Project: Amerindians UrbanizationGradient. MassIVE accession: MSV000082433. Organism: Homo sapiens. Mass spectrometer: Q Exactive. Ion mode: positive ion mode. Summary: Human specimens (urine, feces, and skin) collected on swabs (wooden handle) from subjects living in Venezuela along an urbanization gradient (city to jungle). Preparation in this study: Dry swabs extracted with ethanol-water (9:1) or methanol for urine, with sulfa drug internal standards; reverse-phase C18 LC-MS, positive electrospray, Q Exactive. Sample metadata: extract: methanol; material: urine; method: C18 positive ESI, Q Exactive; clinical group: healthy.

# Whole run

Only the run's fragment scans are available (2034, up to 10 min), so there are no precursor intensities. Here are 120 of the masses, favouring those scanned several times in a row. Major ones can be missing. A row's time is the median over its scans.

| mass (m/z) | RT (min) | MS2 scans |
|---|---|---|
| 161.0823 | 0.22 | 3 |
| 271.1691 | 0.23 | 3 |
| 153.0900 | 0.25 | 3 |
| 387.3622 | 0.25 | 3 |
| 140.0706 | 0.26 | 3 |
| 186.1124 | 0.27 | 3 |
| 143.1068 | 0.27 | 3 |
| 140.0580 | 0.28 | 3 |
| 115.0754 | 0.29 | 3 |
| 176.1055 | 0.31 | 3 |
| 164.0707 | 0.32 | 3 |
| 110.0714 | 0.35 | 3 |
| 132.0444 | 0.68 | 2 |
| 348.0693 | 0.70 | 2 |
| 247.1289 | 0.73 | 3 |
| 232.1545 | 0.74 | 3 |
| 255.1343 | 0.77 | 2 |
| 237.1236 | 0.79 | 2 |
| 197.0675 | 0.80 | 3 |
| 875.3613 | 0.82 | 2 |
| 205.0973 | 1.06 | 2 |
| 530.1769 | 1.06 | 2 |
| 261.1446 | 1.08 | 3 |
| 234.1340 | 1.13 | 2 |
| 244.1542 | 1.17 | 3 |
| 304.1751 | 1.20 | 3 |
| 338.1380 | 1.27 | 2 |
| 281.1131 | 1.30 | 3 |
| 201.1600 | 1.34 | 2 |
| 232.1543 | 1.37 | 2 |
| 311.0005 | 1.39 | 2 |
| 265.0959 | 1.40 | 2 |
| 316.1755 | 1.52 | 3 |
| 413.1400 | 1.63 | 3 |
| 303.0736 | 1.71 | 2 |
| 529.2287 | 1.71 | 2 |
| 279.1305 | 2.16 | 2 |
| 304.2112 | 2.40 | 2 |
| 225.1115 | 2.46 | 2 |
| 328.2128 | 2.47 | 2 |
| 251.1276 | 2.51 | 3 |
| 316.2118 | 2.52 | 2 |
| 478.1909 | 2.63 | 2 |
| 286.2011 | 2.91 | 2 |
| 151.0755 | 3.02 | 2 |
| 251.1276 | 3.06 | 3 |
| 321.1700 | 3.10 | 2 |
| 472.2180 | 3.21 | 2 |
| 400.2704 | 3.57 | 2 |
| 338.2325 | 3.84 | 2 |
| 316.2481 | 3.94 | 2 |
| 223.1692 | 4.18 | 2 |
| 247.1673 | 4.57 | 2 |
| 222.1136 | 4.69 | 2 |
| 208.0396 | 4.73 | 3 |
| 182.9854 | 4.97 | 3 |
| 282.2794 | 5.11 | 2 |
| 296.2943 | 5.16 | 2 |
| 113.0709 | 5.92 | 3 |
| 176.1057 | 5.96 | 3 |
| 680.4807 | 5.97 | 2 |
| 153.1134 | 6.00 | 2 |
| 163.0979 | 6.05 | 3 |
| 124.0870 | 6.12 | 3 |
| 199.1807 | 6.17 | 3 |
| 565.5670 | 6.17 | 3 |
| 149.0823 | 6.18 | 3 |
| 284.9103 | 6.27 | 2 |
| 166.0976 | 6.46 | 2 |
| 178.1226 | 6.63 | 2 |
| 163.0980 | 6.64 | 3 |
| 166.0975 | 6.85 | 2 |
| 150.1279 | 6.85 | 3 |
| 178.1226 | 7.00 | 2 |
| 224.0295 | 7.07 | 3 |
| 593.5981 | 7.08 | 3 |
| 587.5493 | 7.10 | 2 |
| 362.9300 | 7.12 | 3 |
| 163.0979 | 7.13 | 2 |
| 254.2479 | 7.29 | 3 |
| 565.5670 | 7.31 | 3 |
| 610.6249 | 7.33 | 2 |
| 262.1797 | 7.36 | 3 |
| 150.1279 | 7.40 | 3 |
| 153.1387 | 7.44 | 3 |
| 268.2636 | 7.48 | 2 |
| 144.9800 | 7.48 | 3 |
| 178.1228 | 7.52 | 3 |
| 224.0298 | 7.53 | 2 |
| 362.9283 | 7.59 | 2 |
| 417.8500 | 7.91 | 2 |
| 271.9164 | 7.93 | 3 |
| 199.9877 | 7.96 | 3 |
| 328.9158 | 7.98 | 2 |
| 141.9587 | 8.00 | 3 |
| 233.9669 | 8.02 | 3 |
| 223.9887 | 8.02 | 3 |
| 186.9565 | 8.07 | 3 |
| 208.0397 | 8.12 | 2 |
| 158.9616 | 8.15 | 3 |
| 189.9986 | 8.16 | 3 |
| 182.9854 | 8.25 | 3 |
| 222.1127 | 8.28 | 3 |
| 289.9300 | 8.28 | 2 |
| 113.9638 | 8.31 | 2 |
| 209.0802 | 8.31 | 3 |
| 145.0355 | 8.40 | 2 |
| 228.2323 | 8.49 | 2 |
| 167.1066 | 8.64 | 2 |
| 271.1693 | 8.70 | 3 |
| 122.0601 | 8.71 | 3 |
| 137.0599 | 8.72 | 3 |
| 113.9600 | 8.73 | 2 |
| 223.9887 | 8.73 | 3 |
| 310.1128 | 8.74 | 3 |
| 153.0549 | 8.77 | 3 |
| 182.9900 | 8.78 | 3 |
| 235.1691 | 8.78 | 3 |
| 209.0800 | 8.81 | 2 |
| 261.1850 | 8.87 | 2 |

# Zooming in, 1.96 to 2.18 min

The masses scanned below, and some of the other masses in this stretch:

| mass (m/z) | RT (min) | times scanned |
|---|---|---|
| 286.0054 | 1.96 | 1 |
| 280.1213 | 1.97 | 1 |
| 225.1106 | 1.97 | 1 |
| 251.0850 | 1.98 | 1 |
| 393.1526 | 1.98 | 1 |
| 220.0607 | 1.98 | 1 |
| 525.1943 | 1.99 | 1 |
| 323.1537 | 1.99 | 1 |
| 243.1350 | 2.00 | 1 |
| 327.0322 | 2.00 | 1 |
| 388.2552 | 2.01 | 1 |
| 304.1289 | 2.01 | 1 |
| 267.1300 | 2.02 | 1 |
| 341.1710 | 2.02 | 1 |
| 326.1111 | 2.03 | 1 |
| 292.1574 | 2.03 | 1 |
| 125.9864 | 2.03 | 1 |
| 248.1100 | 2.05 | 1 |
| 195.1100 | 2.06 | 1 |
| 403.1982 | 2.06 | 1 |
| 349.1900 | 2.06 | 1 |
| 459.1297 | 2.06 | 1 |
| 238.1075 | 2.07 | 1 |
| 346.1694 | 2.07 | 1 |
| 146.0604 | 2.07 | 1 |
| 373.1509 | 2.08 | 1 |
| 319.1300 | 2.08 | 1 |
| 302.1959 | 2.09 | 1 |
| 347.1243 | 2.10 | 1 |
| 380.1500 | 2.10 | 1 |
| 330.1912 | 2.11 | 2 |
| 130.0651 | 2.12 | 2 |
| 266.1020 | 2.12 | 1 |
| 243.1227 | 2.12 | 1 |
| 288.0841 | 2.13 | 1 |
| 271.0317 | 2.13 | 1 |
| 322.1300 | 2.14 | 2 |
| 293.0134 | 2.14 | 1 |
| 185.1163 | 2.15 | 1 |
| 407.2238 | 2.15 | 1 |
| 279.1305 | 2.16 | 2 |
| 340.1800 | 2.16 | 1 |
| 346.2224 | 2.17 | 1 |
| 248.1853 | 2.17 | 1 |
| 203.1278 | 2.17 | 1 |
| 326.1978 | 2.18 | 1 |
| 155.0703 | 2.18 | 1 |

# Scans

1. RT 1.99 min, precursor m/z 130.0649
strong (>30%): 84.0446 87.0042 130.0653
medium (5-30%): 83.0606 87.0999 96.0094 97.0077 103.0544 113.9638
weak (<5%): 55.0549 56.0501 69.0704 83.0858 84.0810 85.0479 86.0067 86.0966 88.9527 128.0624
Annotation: Ion formula C9H8N+; adduct and structure open. Another ion of the same compound would help confirm this.

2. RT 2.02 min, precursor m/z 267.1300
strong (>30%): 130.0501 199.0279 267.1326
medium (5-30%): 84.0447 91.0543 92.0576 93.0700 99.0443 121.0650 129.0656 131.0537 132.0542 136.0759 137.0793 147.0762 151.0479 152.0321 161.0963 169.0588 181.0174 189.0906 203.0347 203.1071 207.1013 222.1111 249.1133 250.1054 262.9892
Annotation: Ion C11H20N2NaO4+, likely [M+Na]+ of C11H20N2O4; structure open. Likely class: Carboxylic acids and derivatives. A better scan would help confirm this.
Candidates for C11H20N2O4 [M+Na]+, with the chance of each:
- hexanoylglutamine, CCCCCC(=O)NC(CCC(N)=O)C(=O)O (0.08)
- isocaproylglutamine, CC(C)CCC(=O)NC(CCC(N)=O)C(=O)O (0.04)
- other (0.88)
Annotated peaks:
- m/z 84.0447 C4H6NO+ (loss of C7H14NNaO3)
- m/z 91.0543 C7H7+
- m/z 93.0700 C7H9+ (loss of C4H11N2NaO4)
- m/z 99.0443 C5H7O2+ (loss of C6H13N2NaO2)
- m/z 121.0650 C8H9O+
- m/z 129.0656 C5H9N2O2+ (loss of C6H11NaO2)
- m/z 130.0501 C5H8NO3+ (loss of C6H12NNaO)
- m/z 136.0759 C8H10NO+
- m/z 147.0762 C5H11N2O3+ (loss of C6H9NaO)
- m/z 151.0479 C5H8N2NaO2+ (loss of C6H12O2)
- m/z 152.0321 C5H7NNaO3+ (loss of C6H13NO)
- m/z 169.0588 C5H10N2NaO3+ (loss of C6H10O)
- m/z 222.1111 C10H17NNaO3+ (loss of CH3NO)
- m/z 250.1054 C11H17NNaO4+ (loss of NH3)
- m/z 267.1326 C11H20N2NaO4+ (precursor)

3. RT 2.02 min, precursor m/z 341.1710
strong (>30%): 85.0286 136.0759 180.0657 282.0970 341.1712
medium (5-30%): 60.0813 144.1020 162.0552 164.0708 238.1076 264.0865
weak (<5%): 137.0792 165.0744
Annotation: Ion formula probably C16H25N2O6+.
Annotated peaks:
- m/z 60.0813 C3H10N+
- m/z 85.0286 C4H5O2+
- m/z 136.0759 C8H10NO+
- m/z 144.1020 C7H14NO2+ (loss of C9H11NO4)
- m/z 162.0552 C9H8NO2+ (loss of C7H17NO4)
- m/z 164.0708 C9H10NO2+ (loss of C7H15NO4)
- m/z 180.0657 C9H10NO3+ (loss of C7H15NO3)
- m/z 238.1076 C12H16NO4+ (loss of C4H9NO2)
- m/z 264.0865 C13H14NO5+
- m/z 282.0970 C13H16NO6+ (loss of C3H9N)
- m/z 341.1712 C16H25N2O6+ (precursor)

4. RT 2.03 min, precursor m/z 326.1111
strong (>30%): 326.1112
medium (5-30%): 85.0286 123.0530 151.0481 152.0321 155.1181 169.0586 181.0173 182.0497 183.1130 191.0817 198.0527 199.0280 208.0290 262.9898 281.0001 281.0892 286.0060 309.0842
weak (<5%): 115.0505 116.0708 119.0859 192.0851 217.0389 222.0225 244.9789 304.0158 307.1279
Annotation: Ion C15H17N3NaO4+, likely [M+Na]+ of C15H17N3O4; structure open. A better scan would help confirm this.
Candidates for C15H17N3O4 [M+Na]+, with the chance of each:
- indol-3-ylacetylglutamine, NC(=O)CCC(NC(=O)Cc1c[nH]c2ccccc12)C(=O)O (0.32)
- other (0.68)
Annotated peaks:
- m/z 85.0286 C4H5O2+
- m/z 115.0505 C4H7N2O2+
- m/z 116.0708 C5H10NO2+
- m/z 119.0859 C9H11+
- m/z 123.0530 C4H8N2NaO+
- m/z 151.0481 C5H8N2NaO2+ (loss of C10H9NO2)
- m/z 152.0321 C5H7NNaO3+ (loss of C10H10N2O)
- m/z 169.0586 C5H10N2NaO3+ (loss of C10H7NO)
- m/z 183.1130 C9H15N2O2+ (loss of C6H2NNaO2)
- m/z 191.0817 C10H11N2O2+ (loss of C5H6NNaO2)
- m/z 198.0527 C10H9NNaO2+ (loss of C5H8N2O2)
- m/z 281.0892 C14H14N2NaO3+ (loss of CH3NO)
- m/z 309.0842 C15H14N2NaO4+ (loss of NH3)
- m/z 326.1112 C15H17N3NaO4+ (precursor)

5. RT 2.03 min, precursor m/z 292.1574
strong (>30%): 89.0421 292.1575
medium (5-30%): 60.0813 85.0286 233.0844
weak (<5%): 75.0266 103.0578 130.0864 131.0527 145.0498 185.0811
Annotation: Ion formula probably C13H26NO4S+. A better scan would help confirm this.
Annotated peaks:
- m/z 60.0813 C3H10N+
- m/z 85.0286 C4H5O2+
- m/z 89.0421 C4H9S+
- m/z 185.0811 C9H13O4+
- m/z 233.0844 C10H17O4S+ (loss of C3H9N)
- m/z 292.1575 C13H26NO4S+ (precursor)

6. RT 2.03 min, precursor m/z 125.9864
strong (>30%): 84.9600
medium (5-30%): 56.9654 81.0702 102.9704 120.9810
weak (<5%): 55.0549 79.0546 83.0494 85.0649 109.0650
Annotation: Reads as calcium adduct ion (CaC3H4NO2+).

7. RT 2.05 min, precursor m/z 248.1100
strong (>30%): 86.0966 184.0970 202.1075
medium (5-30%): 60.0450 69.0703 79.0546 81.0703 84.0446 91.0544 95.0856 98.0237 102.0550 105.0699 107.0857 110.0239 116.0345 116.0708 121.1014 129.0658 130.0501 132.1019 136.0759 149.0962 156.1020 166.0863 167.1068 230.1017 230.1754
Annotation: Fragments with one fitting formula: 136.0759 C8H10NO+, 129.0658 C5H9N2O2+, 121.1014 C9H13+, 107.0857 C8H11+, 105.0699 C8H9+, 95.0856 C7H11+, 91.0544 C7H7+, 86.0966 C5H12N+, 84.0446 C4H6NO+, 81.0703 C6H9+, 79.0546 C6H7+, 69.0703 C5H9+, 60.0450 C2H6NO+.

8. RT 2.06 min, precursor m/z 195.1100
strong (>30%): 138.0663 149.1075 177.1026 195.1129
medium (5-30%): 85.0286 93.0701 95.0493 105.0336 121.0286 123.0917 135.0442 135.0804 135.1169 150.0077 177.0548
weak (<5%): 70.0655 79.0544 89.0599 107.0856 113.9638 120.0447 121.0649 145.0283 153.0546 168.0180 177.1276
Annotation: Ion C10H15N2O2+, likely [M+H]+ of C10H14N2O2; structure open.
Annotated peaks:
- m/z 85.0286 C4H5O2+ (loss of C6H10N2)
- m/z 93.0701 C7H9+ (loss of C3H6N2O2)
- m/z 95.0493 C6H7O+ (loss of C4H8N2O)
- m/z 105.0336 C7H5O+ (loss of C3H10N2O)
- m/z 107.0856 C8H11+ (loss of C2H4N2O2)
- m/z 121.0286 C7H5O2+ (loss of C3H10N2)
- m/z 123.0917 C7H11N2+ (loss of C3H4O2)
- m/z 135.0442 C8H7O2+ (loss of C2H8N2)
- m/z 135.0804 C9H11O+ (loss of CH4N2O)
- m/z 149.1075 C9H13N2+ (loss of CH2O2)
- m/z 177.1026 C10H13N2O+ (loss of H2O)
- m/z 195.1129 C10H15N2O2+ (precursor)

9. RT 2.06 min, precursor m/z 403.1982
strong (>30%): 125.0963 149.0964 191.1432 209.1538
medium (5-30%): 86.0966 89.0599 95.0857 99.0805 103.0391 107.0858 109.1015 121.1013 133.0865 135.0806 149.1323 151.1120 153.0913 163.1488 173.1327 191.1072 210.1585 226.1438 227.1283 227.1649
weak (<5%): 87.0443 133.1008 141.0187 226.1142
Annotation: Ion C19H31O9+, likely [M+H]+ of C19H30O9; structure open.
Annotated peaks:
- m/z 87.0443 C4H7O2+
- m/z 89.0599 C4H9O2+
- m/z 95.0857 C7H11+
- m/z 99.0805 C6H11O+
- m/z 103.0391 C4H7O3+
- m/z 107.0858 C8H11+
- m/z 109.1015 C8H13+
- m/z 121.1013 C9H13+
- m/z 125.0963 C8H13O+
- m/z 133.0865 C6H13O3+
- m/z 133.1008 C10H13+
- m/z 135.0806 C9H11O+
- m/z 141.0187 C6H5O4+
- m/z 149.0964 C10H13O+
- m/z 149.1323 C11H17+
- m/z 151.1120 C10H15O+
- m/z 153.0913 C9H13O2+
- m/z 163.1488 C12H19+
- m/z 173.1327 C13H17+
- m/z 191.1072 C12H15O2+
- m/z 191.1432 C13H19O+
- m/z 209.1538 C13H21O2+ (loss of C6H10O7)
- m/z 227.1283 C12H19O4+ (loss of C7H12O5)
- m/z 227.1649 C13H23O3+ (loss of C6H8O6)

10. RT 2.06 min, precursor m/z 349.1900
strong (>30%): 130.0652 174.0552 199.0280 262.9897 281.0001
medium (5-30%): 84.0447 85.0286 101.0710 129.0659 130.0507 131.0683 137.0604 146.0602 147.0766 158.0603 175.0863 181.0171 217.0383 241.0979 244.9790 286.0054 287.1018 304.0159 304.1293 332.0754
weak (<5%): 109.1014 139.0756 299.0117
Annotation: Fragments with one fitting formula: 147.0766 C5H11N2O3+, 137.0604 C8H9O2+, 130.0652 C9H8N+, 130.0507 C5H8NO3+, 129.0659 C5H9N2O2+, 101.0710 C4H9N2O+, 85.0286 C4H5O2+, 84.0447 C4H6NO+.

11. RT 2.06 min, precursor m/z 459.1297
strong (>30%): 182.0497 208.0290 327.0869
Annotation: Likely CSc1nc(NC(=O)NC(C(=O)O)C(C)O)c2ncn(C3OC(CO)C(O)C3O)c2n1 (C16H22N6O8S, [M+H]+). Likely class: Purine nucleosides.
Candidates for C16H22N6O8S [M+H]+, with the chance of each:
- CSc1nc(NC(=O)NC(C(=O)O)C(C)O)c2ncn(C3OC(CO)C(O)C3O)c2n1 (0.74)
- other (0.26)
Annotated peaks:
- m/z 182.0497 C6H8N5S+
- m/z 208.0290 C7H6N5OS+
- m/z 327.0869 C11H15N6O4S+ from *n1cnc2c(NC(=O)NC(C(=O)O)C(C)O)nc(SC)nc21

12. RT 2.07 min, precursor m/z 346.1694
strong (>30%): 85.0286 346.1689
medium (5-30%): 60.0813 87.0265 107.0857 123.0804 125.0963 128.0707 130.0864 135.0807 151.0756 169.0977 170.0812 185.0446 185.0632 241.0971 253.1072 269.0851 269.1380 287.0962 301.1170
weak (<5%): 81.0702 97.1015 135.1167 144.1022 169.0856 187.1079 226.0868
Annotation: Losses from the precursor: C3H9N to 287.0962. Fragments with one fitting formula: 144.1022 C7H14NO2+, 135.1167 C10H15+, 135.0807 C9H11O+, 130.0864 C6H12NO2+, 125.0963 C8H13O+, 107.0857 C8H11+, 97.1015 C7H13+, 85.0286 C4H5O2+, 81.0702 C6H9+, 60.0813 C3H10N+. Candidate ion formulas, none certain: C16H28NO5S+, score 0.40.

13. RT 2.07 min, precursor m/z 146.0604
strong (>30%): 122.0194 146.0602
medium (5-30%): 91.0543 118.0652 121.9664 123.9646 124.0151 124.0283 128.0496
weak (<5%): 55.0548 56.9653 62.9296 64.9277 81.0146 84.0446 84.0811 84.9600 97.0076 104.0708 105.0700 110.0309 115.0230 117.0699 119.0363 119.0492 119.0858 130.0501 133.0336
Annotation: Ion formula C9H8NO+; adduct and structure open.

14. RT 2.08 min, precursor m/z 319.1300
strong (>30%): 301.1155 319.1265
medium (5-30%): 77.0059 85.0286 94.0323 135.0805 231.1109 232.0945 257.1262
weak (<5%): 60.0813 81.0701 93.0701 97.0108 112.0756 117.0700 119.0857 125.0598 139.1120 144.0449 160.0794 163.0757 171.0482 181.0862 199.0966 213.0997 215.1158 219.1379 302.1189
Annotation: Fragments with one fitting formula: 139.1120 C9H15O+, 119.0857 C9H11+, 117.0700 C9H9+, 93.0701 C7H9+, 85.0286 C4H5O2+, 81.0701 C6H9+, 60.0813 C3H10N+.

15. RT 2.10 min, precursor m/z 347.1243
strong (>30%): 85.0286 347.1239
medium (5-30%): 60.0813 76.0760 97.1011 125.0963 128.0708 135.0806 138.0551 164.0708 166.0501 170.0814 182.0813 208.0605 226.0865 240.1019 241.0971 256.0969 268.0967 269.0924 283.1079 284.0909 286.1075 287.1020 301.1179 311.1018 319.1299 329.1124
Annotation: Ion formula probably C17H19N2O6+. A better scan would help confirm this.
Annotated peaks:
- m/z 60.0813 C3H10N+
- m/z 76.0760 C3H10NO+
- m/z 85.0286 C4H5O2+
- m/z 97.1011 C7H13+
- m/z 125.0963 C8H13O+
- m/z 128.0708 C6H10NO2+
- m/z 135.0806 C9H11O+
- m/z 138.0551 C7H8NO2+
- m/z 164.0708 C9H10NO2+ (loss of C8H9NO4)
- m/z 166.0501 C8H8NO3+ (loss of C9H11NO3)
- m/z 170.0814 C8H12NO3+ (loss of C9H7NO3)
- m/z 182.0813 C9H12NO3+ (loss of C8H7NO3)
- m/z 208.0605 C10H10NO4+ (loss of C7H9NO2)
- m/z 226.0865 C14H12NO2+ (loss of C3H7NO4)
- m/z 240.1019 C15H14NO2+ (loss of C2H5NO4)
- m/z 241.0971 C14H13N2O2+ (loss of C3H6O4)
- m/z 256.0969 C15H14NO3+ (loss of C2H5NO3)
- m/z 268.0967 C16H14NO3+ (loss of CH5NO3)
- m/z 269.0924 C15H13N2O3+ (loss of C2H6O3)
- m/z 283.1079 C16H15N2O3+ (loss of CH2O2 + H2O)
- m/z 284.0909 C16H14NO4+ (loss of CH5NO2)
- m/z 286.1075 C16H16NO4+ (loss of CH3NO2)
- m/z 287.1020 C15H15N2O4+ (loss of C2H4O2)
- m/z 301.1179 C16H17N2O4+ (loss of CH2O2)
- m/z 311.1018 C17H15N2O4+ (loss of 2 H2O)
- m/z 319.1299 C16H19N2O5+ (loss of CO)
- m/z 329.1124 C17H17N2O5+ (loss of H2O)
- m/z 347.1239 C17H19N2O6+ (precursor)

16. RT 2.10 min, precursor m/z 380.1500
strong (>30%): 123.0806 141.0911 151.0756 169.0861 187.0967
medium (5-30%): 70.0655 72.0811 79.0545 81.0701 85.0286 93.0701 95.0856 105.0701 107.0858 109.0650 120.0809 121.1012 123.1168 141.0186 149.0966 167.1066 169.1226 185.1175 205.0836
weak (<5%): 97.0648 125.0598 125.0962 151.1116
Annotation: Candidate ion formulas, none certain: C22H22NO5+, score 0.80. If right, neutral C22H21NO5, [M+H]+. Under C22H22NO5+: fragments: 187.0967 C9H15O4+, 169.0861 C9H13O3+, 167.1066 C10H15O2+, 151.1116 C10H15O+, 151.0756 C9H11O2+, 149.0966 C10H13O+, 141.0911 C8H13O2+, 141.0186 C6H5O4+, 125.0962 C8H13O+, 125.0598 C7H9O2+, 123.1168 C9H15+, 123.0806 C8H11O+, 121.1012 C9H13+, 120.0809 C8H10N+, 109.0650 C7H9O+, 107.0858 C8H11+, 105.0701 C8H9+, 97.0648 C6H9O+, 95.0856 C7H11+, 93.0701 C7H9+, 85.0286 C4H5O2+, 81.0701 C6H9+, 79.0545 C6H7+, 72.0811 C4H10N+, 70.0655 C4H8N+.

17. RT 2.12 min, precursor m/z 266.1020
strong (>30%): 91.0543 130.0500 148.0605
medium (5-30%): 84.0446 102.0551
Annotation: [M+H]+, C13H15NO5, O=C(O)CCC(NC(=O)Cc1ccccc1)C(=O)O, N-Phenylacetylglutamic acid [level 2].
Annotated peaks:
- m/z 84.0446 C4H6NO+ (loss of C9H10O4)
- m/z 91.0543 C7H7+ benzyl/tropylium
- m/z 102.0551 C4H8NO2+ (loss of C9H8O3)
- m/z 130.0500 C5H8NO3+ (loss of C8H8O2)
- m/z 148.0605 C5H10NO4+ from *NC(CCC(=O)O)C(=O)O

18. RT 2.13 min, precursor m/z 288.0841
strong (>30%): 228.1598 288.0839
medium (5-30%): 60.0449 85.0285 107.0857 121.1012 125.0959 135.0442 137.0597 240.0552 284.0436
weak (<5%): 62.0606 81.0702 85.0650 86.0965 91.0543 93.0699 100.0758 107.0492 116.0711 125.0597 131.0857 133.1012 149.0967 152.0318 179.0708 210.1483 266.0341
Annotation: Appears at about the same time as scan 17, and the two masses fit one molecule, C13H15NO5, as [M+H]+ there and [M+Na]+ here. From this scan alone: Fragments with one fitting formula: 149.0967 C10H13O+, 133.1012 C10H13+, 121.1012 C9H13+, 116.0711 C5H10NO2+, 107.0857 C8H11+, 100.0758 C5H10NO+, 86.0965 C5H12N+, 85.0285 C4H5O2+, 81.0702 C6H9+, 62.0606 C2H8NO+, 60.0449 C2H6NO+.

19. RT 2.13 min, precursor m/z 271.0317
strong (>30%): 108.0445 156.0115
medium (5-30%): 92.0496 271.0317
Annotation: Level 2: sulfamethizole | C9H10N4O2S2 | [M+H]+ | Cc1nnc(NS(=O)(=O)c2ccc(N)cc2)s1.
Annotated peaks:
- m/z 92.0496 C6H6N+ from *c1ccc(N)cc1
- m/z 108.0445 C6H6NO+ (loss of C3H5N3OS2)
- m/z 156.0115 C6H6NO2S+ from *S(=O)(=O)c1ccc(N)cc1
- m/z 271.0317 C9H11N4O2S2+ (precursor)

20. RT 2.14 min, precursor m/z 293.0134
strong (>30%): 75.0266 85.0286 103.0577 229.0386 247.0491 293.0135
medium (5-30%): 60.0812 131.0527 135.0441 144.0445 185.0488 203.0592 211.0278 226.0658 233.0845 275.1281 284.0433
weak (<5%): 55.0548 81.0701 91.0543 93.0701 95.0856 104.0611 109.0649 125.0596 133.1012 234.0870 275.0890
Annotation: Appears at about the same time as scan 19, and the two masses fit one molecule, C9H10N4O2S2, as [M+H]+ there and [M+Na]+ here. So this ion is probably C9H10N4NaO2S2+.

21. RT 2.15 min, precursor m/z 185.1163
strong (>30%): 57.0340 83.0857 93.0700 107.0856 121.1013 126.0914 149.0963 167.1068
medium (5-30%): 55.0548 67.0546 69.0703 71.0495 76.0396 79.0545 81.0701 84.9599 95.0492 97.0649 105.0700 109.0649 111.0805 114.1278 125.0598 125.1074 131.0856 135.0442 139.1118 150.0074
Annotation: Ion C10H17O3+, likely [M+H]+ of C10H16O3; structure open.
Annotated peaks:
- m/z 55.0548 C4H7+ (loss of C6H10O3)
- m/z 57.0340 C3H5O+ (loss of C7H12O2)
- m/z 67.0546 C5H7+ (loss of C5H10O3)
- m/z 69.0703 C5H9+ (loss of C5H8O3)
- m/z 71.0495 C4H7O+ (loss of C6H10O2)
- m/z 79.0545 C6H7+ (loss of C4H10O3)
- m/z 81.0701 C6H9+ (loss of C4H8O3)
- m/z 83.0857 C6H11+ (loss of C4H6O3)
- m/z 93.0700 C7H9+ (loss of C3H8O3)
- m/z 95.0492 C6H7O+ (loss of C4H10O2)
- m/z 97.0649 C6H9O+ (loss of C4H8O2)
- m/z 105.0700 C8H9+
- m/z 107.0856 C8H11+ (loss of C2H6O3)
- m/z 109.0649 C7H9O+ (loss of C3H8O2)
- m/z 111.0805 C7H11O+ (loss of C3H6O2)
- m/z 121.1013 C9H13+ (loss of CH2O2 + H2O)
- m/z 125.0598 C7H9O2+ (loss of C3H8O)
- m/z 131.0856 C10H11+ (loss of 3 H2O)
- m/z 139.1118 C9H15O+ (loss of CH2O2)
- m/z 149.0963 C10H13O+ (loss of 2 H2O)
- m/z 167.1068 C10H15O2+ (loss of H2O)

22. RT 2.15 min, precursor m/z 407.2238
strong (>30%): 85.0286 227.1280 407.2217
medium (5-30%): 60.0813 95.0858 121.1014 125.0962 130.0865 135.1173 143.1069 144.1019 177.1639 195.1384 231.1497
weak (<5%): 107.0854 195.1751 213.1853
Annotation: Ion formula probably C18H35N2O6S+. A better scan would help confirm this.
Annotated peaks:
- m/z 60.0813 C3H10N+
- m/z 85.0286 C4H5O2+
- m/z 95.0858 C7H11+
- m/z 107.0854 C8H11+
- m/z 121.1014 C9H13+
- m/z 125.0962 C8H13O+
- m/z 130.0865 C6H12NO2+
- m/z 135.1173 C10H15+
- m/z 143.1069 C8H15O2+
- m/z 144.1019 C7H14NO2+
- m/z 177.1639 C13H21+
- m/z 195.1384 C12H19O2+
- m/z 195.1751 C13H23O+
- m/z 227.1280 C12H19O4+ (loss of C6H16N2O2S)
- m/z 407.2217 C18H35N2O6S+ (precursor)

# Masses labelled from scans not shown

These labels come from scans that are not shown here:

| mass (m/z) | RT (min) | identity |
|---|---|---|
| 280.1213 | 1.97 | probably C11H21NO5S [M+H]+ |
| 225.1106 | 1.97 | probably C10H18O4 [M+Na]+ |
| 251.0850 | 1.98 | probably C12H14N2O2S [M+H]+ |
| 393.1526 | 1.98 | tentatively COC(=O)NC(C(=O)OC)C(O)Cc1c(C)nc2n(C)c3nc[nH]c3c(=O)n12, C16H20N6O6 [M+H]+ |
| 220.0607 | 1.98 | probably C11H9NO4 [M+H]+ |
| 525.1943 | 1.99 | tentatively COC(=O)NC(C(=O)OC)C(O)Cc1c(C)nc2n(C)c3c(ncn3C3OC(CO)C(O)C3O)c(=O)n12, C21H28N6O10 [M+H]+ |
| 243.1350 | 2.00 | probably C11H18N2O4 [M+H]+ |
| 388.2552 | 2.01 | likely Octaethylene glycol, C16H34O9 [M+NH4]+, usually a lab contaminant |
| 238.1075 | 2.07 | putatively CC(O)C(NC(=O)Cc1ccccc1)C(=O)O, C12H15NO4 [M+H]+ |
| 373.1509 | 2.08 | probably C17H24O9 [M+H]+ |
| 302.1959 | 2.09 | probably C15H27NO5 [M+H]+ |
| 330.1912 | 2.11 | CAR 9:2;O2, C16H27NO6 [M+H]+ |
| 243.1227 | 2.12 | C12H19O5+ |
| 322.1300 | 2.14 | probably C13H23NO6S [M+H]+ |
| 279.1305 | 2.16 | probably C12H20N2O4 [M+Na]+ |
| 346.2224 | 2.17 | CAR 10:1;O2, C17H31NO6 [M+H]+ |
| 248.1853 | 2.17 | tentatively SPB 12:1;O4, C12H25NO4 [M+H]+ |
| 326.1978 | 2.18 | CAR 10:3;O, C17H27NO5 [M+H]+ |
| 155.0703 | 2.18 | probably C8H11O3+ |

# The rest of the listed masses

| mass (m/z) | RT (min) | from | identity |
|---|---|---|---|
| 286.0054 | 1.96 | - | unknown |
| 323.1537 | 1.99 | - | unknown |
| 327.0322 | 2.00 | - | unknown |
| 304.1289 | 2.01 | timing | probably [M+H]+ of the molecule that gives 326.1111 (C15H17N3O4) |
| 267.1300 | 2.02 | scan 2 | probably C11H20N2O4 [M+Na]+ |
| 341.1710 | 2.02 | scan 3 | tentatively C16H25N2O6+ |
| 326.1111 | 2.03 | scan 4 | probably C15H17N3O4 [M+Na]+ |
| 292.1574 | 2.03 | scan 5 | tentatively C13H26NO4S+ |
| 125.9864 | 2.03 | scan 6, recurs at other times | probably a calcium adduct ion (perhaps background, or a peak's tail) |
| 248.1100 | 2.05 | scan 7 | unknown |
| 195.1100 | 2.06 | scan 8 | probably C10H14N2O2 [M+H]+ |
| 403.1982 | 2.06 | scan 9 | probably C19H30O9 [M+H]+ |
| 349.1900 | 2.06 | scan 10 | unknown |
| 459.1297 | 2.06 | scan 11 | likely CSc1nc(NC(=O)NC(C(=O)O)C(C)O)c2ncn(C3OC(CO)C(O)C3O)c2n1, C16H22N6O8S [M+H]+ |
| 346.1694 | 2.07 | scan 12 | unknown |
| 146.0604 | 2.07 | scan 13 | probably C9H8NO+ |
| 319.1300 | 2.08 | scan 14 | unknown |
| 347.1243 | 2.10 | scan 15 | tentatively C17H19N2O6+ |
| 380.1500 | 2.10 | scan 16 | unknown |
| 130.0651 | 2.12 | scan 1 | probably C9H8N+ |
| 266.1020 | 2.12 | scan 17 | putatively N-Phenylacetylglutamic acid, C13H15NO5 [M+H]+ |
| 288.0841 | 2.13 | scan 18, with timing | probably [M+Na]+ of the molecule that gives 266.1020 (putatively N-Phenylacetylglutamic acid) |
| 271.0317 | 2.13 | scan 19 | putatively sulfamethizole, C9H10N4O2S2 [M+H]+, often an added standard |
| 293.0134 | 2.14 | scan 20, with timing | probably [M+Na]+ of the molecule that gives 271.0317 (putatively sulfamethizole), often an added standard |
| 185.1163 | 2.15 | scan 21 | probably C10H16O3 [M+H]+ |
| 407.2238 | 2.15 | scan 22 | tentatively C18H35N2O6S+ |
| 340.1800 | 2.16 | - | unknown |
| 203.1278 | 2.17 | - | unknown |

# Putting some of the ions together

- At 2.03 min, 2 masses probably come from one molecule, C15H17N3O4: 326.1111 [M+Na]+ and 304.1289 [M+H]+.
- At 2.12 min, 2 masses probably come from one molecule, putatively N-Phenylacetylglutamic acid (C13H15NO5): 266.1020 [M+H]+ and 288.0841 [M+Na]+.
- At 2.13 min, 2 masses probably come from one molecule, putatively sulfamethizole (C9H10N4O2S2), often an added standard: 271.0317 [M+H]+ and 293.0134 [M+Na]+.